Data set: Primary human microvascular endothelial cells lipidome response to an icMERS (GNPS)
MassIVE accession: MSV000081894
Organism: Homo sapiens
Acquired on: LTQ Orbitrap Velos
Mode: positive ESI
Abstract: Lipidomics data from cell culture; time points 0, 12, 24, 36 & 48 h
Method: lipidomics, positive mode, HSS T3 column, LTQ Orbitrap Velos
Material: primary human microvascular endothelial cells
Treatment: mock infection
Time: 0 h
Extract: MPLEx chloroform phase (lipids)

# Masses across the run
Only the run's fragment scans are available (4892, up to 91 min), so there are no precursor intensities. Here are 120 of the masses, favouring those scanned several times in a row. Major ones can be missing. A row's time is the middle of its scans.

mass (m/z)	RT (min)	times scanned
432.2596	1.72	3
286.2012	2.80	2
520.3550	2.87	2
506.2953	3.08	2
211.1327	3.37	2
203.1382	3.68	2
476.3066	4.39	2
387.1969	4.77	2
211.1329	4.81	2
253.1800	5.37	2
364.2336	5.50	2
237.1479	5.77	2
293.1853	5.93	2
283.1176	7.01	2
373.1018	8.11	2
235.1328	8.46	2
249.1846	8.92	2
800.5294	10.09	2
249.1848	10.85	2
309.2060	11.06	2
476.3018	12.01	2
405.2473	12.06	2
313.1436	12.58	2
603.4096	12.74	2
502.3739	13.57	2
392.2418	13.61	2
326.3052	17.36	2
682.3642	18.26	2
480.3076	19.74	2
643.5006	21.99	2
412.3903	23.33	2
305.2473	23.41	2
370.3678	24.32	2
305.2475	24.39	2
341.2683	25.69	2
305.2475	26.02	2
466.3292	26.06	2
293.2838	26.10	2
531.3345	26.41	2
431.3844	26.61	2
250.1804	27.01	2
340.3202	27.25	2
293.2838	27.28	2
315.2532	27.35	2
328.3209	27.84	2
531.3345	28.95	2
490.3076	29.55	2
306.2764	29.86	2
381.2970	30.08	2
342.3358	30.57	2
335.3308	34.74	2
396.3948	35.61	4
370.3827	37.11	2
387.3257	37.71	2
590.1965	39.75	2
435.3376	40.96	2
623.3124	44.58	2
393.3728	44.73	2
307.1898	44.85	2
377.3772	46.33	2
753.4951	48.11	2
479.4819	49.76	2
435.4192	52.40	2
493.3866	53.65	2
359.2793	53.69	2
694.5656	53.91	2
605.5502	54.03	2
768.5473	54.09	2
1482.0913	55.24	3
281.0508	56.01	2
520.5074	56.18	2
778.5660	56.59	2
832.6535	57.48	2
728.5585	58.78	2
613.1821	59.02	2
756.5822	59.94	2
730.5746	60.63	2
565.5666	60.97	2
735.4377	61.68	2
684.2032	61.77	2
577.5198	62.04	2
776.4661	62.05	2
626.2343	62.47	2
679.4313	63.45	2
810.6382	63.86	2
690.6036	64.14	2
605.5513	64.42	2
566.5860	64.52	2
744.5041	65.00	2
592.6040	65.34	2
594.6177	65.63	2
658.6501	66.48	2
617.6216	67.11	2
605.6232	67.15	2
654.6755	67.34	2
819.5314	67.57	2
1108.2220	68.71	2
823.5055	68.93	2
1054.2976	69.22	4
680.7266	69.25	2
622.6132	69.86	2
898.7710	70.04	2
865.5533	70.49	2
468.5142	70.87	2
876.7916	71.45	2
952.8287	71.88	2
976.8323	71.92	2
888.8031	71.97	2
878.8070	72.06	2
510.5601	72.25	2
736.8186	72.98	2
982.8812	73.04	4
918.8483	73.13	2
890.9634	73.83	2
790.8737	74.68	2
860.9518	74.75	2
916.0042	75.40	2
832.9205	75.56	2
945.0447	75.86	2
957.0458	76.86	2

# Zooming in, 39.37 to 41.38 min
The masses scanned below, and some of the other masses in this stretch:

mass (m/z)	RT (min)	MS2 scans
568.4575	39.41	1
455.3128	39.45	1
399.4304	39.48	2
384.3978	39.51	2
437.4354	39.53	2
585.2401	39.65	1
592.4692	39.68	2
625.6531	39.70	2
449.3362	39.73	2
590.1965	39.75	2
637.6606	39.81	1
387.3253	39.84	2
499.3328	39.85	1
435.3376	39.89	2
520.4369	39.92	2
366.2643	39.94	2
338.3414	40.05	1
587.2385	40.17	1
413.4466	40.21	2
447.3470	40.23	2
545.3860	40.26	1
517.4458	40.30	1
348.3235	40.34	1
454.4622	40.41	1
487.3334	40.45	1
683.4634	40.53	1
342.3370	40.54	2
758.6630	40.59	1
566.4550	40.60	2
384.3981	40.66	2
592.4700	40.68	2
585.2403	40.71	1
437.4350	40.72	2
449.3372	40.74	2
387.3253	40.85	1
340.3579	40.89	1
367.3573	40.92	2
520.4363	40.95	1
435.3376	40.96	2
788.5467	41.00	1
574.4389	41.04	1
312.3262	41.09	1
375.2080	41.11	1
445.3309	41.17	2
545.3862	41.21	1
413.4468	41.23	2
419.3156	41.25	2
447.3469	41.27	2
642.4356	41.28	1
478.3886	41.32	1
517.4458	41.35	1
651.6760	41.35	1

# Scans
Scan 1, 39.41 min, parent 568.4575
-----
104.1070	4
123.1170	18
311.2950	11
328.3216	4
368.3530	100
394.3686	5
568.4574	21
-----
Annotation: Best ion formula, uncertain: C33H62NO6+. (p = 0.85).
Peaks: 123.1170 C9H15+; 311.2950 C20H39O2+; 368.3530 C23H46NO2+; 394.3686 C25H48NO2+; 568.4574 precursor

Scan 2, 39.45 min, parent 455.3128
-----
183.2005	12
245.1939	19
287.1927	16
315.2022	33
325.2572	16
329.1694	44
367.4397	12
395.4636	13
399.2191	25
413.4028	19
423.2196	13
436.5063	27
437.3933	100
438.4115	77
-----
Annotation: Ion formula C27H44NaO4+; adduct and structure open. Another ion of the same compound would help confirm this.

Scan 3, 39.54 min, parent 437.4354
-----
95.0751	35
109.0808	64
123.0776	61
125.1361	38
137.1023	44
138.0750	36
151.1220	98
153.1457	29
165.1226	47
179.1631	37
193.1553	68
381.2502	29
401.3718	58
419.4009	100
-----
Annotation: Ion formula C29H57O2+; adduct and structure open. A better scan would help confirm this. Much of the strong signal is not assigned to this ion.

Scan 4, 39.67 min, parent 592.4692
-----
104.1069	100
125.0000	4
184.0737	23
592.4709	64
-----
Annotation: Lipid LPC O-24:1 (C32H66NO6P, [M+H]+); chains and positions are not fixed. (p = 0.94).
Peaks: 104.1069 C5H14NO+; 184.0737 C5H15NO4P+; 592.4709 precursor

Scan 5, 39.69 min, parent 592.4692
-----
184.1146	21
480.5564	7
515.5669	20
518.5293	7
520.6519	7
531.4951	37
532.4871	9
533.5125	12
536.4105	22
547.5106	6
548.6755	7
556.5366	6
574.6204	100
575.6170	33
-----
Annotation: Ion formula C32H67NO6P+; adduct and structure open. A better scan would help confirm this. Much of the strong signal is not assigned to this ion.

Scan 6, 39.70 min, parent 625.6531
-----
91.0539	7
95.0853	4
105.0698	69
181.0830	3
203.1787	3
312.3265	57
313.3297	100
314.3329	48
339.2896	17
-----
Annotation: The ion at 313.3297 would be the monomer if this is a proton-bound dimer. By mass alone: 105.0698 C8H9+, 91.0539 C7H7+. No confident formula. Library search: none.

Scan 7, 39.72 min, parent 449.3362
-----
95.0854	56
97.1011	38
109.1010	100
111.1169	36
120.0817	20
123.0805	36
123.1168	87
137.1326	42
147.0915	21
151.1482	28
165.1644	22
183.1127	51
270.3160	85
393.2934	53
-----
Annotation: By mass alone: 165.1644 C12H21+, 151.1482 C11H19+, 147.0915 C9H11N2+, 137.1326 C10H17+, 123.1168 C9H15+, 123.0805 C8H11O+, 111.1169 C8H15+, 109.1010 C8H13+, 97.1011 C7H13+, 95.0854 C7H11+. Formula candidates: C26H45N2O4+, score 0.29. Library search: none.

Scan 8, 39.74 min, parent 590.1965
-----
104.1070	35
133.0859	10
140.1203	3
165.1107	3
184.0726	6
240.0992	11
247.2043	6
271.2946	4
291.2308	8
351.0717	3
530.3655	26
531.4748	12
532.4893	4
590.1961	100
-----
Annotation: By mass alone: 133.0859 C6H13O3+, 104.1070 C5H14NO+. No confident formula. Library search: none.

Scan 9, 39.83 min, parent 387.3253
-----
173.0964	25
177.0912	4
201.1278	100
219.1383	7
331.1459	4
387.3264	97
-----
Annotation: Best ion formula, uncertain: C26H43O2+. (p = 0.64).
Peaks: 173.0964 C12H13O+; 201.1278 C14H17O+; 219.1383 C14H19O2+; 387.3264 precursor

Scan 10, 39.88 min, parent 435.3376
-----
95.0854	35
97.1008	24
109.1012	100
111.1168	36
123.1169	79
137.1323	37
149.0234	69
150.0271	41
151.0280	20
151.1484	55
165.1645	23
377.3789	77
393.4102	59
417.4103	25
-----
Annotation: By mass alone: 165.1645 C12H21+, 151.1484 C11H19+, 137.1323 C10H17+, 123.1169 C9H15+, 111.1168 C8H15+, 109.1012 C8H13+, 97.1008 C7H13+, 95.0854 C7H11+. No confident formula. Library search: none.

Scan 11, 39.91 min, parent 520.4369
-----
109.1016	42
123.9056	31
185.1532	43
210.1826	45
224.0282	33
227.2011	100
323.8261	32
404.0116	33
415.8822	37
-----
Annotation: Best ion formula, uncertain: C32H58NO4+.

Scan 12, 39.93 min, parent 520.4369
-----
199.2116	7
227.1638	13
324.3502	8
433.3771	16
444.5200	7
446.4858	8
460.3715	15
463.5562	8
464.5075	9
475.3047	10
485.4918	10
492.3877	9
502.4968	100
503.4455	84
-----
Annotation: Best ion formula, uncertain: C32H58NO4+. A better scan would help confirm this. Much of the strong signal is not assigned to this ion.

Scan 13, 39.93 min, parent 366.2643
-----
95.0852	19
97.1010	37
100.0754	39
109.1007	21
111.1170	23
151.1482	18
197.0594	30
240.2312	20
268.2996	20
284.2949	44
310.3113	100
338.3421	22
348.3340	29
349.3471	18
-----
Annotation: By mass alone: 151.1482 C11H19+, 111.1170 C8H15+, 109.1007 C8H13+, 97.1010 C7H13+, 95.0852 C7H11+. No confident formula. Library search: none.

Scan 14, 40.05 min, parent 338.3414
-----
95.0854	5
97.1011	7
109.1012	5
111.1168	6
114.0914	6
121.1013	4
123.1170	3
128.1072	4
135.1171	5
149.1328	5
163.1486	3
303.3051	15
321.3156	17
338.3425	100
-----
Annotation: Lipid FA 22:1 amide (C22H43NO, [M+H]+), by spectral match. Class: fatty acid amide.
Peaks: 97.1011 C7H13+; 109.1012 C8H13+; 111.1168 C8H15+; 114.0914 C6H12NO+; 121.1013 C9H13+; 123.1170 C9H15+; 128.1072 C7H14NO+; 135.1171 C10H15+; 149.1328 C11H17+; 163.1486 C12H19+; 303.3051 C22H39+ (H2O + NH3 lost); 321.3156 C22H41O+ (NH3 lost); 338.3425 precursor

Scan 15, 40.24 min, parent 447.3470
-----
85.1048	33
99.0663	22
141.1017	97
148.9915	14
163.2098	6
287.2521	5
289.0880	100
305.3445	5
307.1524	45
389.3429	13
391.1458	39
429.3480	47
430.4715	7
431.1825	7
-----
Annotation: Best ion formula, uncertain: C28H47O4+. Much of the strong signal is not assigned to this ion.

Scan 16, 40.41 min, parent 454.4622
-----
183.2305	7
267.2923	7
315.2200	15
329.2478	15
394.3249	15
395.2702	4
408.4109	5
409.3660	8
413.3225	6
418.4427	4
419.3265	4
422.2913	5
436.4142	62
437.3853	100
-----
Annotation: Best ion formula, uncertain: C29H60NO2+. A better scan would help confirm this. Much of the strong signal is not assigned to this ion.

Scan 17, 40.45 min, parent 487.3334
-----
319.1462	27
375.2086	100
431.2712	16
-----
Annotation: Likely formula C30H47O3P ([M+H]+, ion C30H48O3P+). (p = 0.98). Class: Benzene and substituted derivatives.
Possible structures for C30H47O3P [M+H]+ (probability): CCP(=O)(Oc1ccc(C(C)(C)C)cc1C(C)(C)C)Oc1ccc(C(C)(C)C)cc1C(C)(C)C (in silico), p=8%; bis(2,4-ditert-butyl-6-methylphenyl) hydrogen phosphite, Cc1cc(C(C)(C)C)cc(C(C)(C)C)c1OP(O)Oc1c(C)cc(C(C)(C)C)cc1C(C)(C)C, p=6%; bis(2,4-ditert-butylphenyl) ethyl phosphite, CCOP(Oc1ccc(C(C)(C)C)cc1C(C)(C)C)Oc1ccc(C(C)(C)C)cc1C(C)(C)C, p=4%; bis(2,6-ditert-butyl-4-methylphenyl) hydrogen phosphite, Cc1cc(C(C)(C)C)c(OP(O)Oc2c(C(C)(C)C)cc(C)cc2C(C)(C)C)c(C(C)(C)C)c1, p=4%; not listed, p=78%
Peaks: 319.1462 C18H24O3P+; 375.2086 C22H32O3P+; 431.2712 C26H40O3P+ (C4H8 lost)

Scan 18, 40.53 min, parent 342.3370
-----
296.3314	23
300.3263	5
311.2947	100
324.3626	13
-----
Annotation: Ion formula C21H44NO2+; adduct and structure open. (p = 1.00).
Peaks: 296.3314 C20H42N+ (CH2O2 lost); 300.3263 C19H42NO+ (C2H2O lost); 311.2947 C20H39O2+ (CH5N lost)

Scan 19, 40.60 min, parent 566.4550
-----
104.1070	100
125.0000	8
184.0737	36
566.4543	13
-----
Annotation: Ion formula C30H65NO6P+; adduct and structure open. (p = 1.00). Class: Glycerophospholipids.
Peaks: 104.1070 C5H14NO+; 125.0000 C2H6O4P+; 184.0737 C5H15NO4P+; 566.4543 precursor

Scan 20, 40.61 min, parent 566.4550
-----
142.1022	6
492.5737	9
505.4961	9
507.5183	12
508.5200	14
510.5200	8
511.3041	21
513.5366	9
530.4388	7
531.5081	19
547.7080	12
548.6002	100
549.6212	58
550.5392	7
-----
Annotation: Ion formula C30H65NO6P+; adduct and structure open. A better scan would help confirm this. Much of the strong signal is not assigned to this ion.

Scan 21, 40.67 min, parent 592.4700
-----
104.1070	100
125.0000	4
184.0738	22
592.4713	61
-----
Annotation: Lipid LPC O-24:1 (C32H66NO6P, [M+H]+); chains and positions are not fixed. (p = 0.94).
Peaks: 104.1070 C5H14NO+; 125.0000 C2H6O4P+; 184.0738 C5H15NO4P+; 592.4713 precursor

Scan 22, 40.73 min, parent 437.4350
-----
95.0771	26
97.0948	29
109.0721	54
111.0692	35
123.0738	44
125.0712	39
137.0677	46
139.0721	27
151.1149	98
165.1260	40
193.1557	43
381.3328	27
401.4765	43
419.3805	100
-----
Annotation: Ion formula C29H57O2+; adduct and structure open. A better scan would help confirm this. Much of the strong signal is not assigned to this ion.

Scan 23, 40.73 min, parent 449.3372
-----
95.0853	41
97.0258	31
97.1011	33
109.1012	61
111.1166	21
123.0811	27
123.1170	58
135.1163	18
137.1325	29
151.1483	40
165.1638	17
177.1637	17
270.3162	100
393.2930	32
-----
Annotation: Formula candidates: C26H45N2O4+, score 0.67. Top candidate: [M+H]+ of C26H44N2O4. Assuming C26H45N2O4+: fragment formulas: 270.3162 C18H40N+, 177.1637 C13H21+, 165.1638 C12H21+, 151.1483 C11H19+, 137.1325 C10H17+, 135.1163 C10H15+, 123.1170 C9H15+, 123.0811 C8H11O+, 111.1166 C8H15+, 109.1012 C8H13+, 97.1011 C7H13+, 95.0853 C7H11+. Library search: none.

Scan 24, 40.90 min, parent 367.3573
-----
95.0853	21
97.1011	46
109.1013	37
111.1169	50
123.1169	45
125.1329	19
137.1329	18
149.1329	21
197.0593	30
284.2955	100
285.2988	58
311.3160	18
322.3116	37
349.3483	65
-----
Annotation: Likely formula C24H46O2 ([M+H]+, ion C24H47O2+). (p = 0.73).
Peaks: 95.0853 C7H11+; 97.1011 C7H13+; 109.1013 C8H13+; 111.1169 C8H15+; 123.1169 C9H15+; 125.1329 C9H17+; 137.1329 C10H17+; 149.1329 C11H17+; 349.3483 C24H45O+ (H2O lost)

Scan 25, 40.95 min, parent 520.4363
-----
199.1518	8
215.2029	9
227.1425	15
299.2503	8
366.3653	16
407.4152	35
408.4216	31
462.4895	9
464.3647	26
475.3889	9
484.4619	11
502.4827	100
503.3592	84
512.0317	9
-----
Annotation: Best ion formula, uncertain: C32H58NO4+. Much of the strong signal is not assigned to this ion.

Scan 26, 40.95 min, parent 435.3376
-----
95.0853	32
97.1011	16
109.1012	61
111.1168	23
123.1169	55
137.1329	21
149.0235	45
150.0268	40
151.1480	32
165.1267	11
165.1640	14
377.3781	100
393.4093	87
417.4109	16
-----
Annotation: By mass alone: 165.1640 C12H21+, 151.1480 C11H19+, 137.1329 C10H17+, 123.1169 C9H15+, 111.1168 C8H15+, 109.1012 C8H13+, 97.1011 C7H13+, 95.0853 C7H11+. No confident formula. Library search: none.

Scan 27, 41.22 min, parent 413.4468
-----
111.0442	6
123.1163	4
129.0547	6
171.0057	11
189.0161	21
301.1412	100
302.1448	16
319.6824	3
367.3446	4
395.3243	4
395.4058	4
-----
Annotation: By mass alone: 129.0547 C6H9O3+, 111.0442 C6H7O2+. No confident formula. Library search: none.

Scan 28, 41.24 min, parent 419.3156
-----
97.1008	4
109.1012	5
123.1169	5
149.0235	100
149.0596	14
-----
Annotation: Likely formula C26H42O4 ([M+H]+, ion C26H43O4+). (p = 0.98). Class: Benzene and substituted derivatives.
Possible structures for C26H42O4 [M+H]+ (probability): Diisononyl phthalate, CC(C)CCCCCCOC(=O)c1ccccc1C(=O)OCCCCCCC(C)C, p=24%; 2-(16-methylheptadecoxycarbonyl)benzoic acid, CC(C)CCCCCCCCCCCCCCCOC(=O)c1ccccc1C(=O)O, p=7%; 2-octadecoxycarbonylbenzoic acid, CCCCCCCCCCCCCCCCCCOC(=O)c1ccccc1C(=O)O, p=6%; Octyl decyl phthalate, CCCCCCCCCCOC(=O)c1ccccc1C(=O)OCCCCCCCC, p=4%; bis(2,3-dimethylheptan-2-yl) benzene-1,2-dicarboxylate, CCCCC(C)C(C)(C)OC(=O)c1ccccc1C(=O)OC(C)(C)C(C)CCCC, p=3%; not listed, p=56%
Peaks: 109.1012 C8H13+; 123.1169 C9H15+; 149.0235 C8H5O3+; 149.0596 C9H9O2+

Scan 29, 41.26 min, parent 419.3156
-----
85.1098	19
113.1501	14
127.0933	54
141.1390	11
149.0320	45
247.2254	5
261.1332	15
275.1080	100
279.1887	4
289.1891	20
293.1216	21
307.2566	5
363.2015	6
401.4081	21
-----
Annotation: Ion formula C26H43O4+; adduct and structure open. A better scan would help confirm this. Much of the strong signal is not assigned to this ion.

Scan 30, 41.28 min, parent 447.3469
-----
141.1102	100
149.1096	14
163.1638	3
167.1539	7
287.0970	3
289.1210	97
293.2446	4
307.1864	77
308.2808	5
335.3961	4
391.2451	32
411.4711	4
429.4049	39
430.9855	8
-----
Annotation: Best ion formula, uncertain: C28H47O4+. Much of the strong signal is not assigned to this ion.

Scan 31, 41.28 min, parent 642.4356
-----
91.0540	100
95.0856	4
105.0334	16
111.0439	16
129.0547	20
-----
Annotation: Likely formula C38H56O7 ([M+NH4]+, ion C38H60NO7+). (p = 0.95).
Possible structures for C38H56O7 [M+NH4]+ (probability): CCCCCCCCCCCCCCCCCC(=O)OCC(O)C1OC(c2ccccc2)OC2COC(c3ccccc3)OC21, p=12%; CC(C)CCCCCCCCCCCCCCC(=O)OCC(O)C1OC(c2ccccc2)OC2COC(c3ccccc3)OC21, p=4%; not listed, p=84%
Peaks: 91.0540 C7H7+; 95.0856 C7H11+; 105.0334 C7H5O+; 111.0439 C6H7O2+; 129.0547 C6H9O3+

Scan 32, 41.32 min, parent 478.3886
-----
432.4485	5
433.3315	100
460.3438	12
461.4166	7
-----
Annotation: Best ion formula, uncertain: C29H52NO4+. (p = 0.66).
Peaks: 433.3315 C27H45O4+ (C2H7N lost)

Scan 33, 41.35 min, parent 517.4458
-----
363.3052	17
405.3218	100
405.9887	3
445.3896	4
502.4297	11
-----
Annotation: Formula candidates: C30H61O6+, score 0.33. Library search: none.

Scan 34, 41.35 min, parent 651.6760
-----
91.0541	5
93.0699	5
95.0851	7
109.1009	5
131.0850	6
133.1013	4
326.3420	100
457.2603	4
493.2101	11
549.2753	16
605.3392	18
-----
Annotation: Best ion formula, uncertain: C42H87N2O2+. (p = 0.71).
Peaks: 91.0541 C7H7+; 93.0699 C7H9+; 95.0851 C7H11+; 109.1009 C8H13+; 131.0850 C10H11+; 326.3420 C21H44NO+

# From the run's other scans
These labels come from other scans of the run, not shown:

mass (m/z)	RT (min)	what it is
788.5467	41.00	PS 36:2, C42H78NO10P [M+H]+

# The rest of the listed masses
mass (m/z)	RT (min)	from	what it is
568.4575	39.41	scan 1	tentatively C33H62NO6+
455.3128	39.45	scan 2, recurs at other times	probably C27H44NaO4+ (perhaps background, or a peak's tail)
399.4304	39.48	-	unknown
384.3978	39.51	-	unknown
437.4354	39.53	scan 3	probably C29H57O2+ (the spectrum may be mixed)
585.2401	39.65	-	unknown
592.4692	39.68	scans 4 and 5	LPC O-24:1, C32H66NO6P [M+H]+
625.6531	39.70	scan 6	unknown
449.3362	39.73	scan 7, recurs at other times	unknown (perhaps background, or a peak's tail)
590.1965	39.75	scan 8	unknown
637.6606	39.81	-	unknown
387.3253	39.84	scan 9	tentatively C26H43O2+
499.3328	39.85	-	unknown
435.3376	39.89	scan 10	unknown
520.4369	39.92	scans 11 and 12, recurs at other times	tentatively C32H58NO4+ (perhaps background, or a peak's tail)
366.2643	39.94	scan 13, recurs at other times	unknown (perhaps background, or a peak's tail)
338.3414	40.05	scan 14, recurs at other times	putatively FA 22:1 amide, C22H43NO [M+H]+, usually a lab contaminant (perhaps background, or a peak's tail)
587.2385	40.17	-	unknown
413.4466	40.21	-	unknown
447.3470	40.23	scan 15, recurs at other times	tentatively C28H47O4+ (the spectrum may be mixed) (perhaps background, or a peak's tail)
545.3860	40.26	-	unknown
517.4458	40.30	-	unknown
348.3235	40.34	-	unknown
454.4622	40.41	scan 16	tentatively C29H60NO2+ (the spectrum may be mixed)
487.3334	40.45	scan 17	probably C30H47O3P [M+H]+
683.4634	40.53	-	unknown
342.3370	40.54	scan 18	C21H44NO2+
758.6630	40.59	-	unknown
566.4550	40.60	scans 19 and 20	C30H65NO6P+
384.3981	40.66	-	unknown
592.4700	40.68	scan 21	LPC O-24:1, C32H66NO6P [M+H]+
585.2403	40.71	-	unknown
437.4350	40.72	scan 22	probably C29H57O2+ (the spectrum may be mixed)
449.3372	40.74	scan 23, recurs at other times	unknown (perhaps background, or a peak's tail)
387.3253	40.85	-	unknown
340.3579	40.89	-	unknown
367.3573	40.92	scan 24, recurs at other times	probably C24H46O2 [M+H]+ (perhaps background, or a peak's tail)
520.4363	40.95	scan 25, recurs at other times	tentatively C32H58NO4+ (the spectrum may be mixed) (perhaps background, or a peak's tail)
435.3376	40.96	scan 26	unknown
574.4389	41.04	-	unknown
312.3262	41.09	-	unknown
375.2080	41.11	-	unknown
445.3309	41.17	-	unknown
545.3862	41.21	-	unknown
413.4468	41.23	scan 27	unknown
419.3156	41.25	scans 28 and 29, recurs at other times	probably C26H42O4 [M+H]+ (perhaps background, or a peak's tail)
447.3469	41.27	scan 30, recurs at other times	tentatively C28H47O4+ (the spectrum may be mixed) (perhaps background, or a peak's tail)
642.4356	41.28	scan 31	probably C38H56O7 [M+NH4]+
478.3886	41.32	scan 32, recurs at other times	tentatively C29H52NO4+ (perhaps background, or a peak's tail)
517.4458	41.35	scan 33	unknown
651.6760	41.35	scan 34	tentatively C42H87N2O2+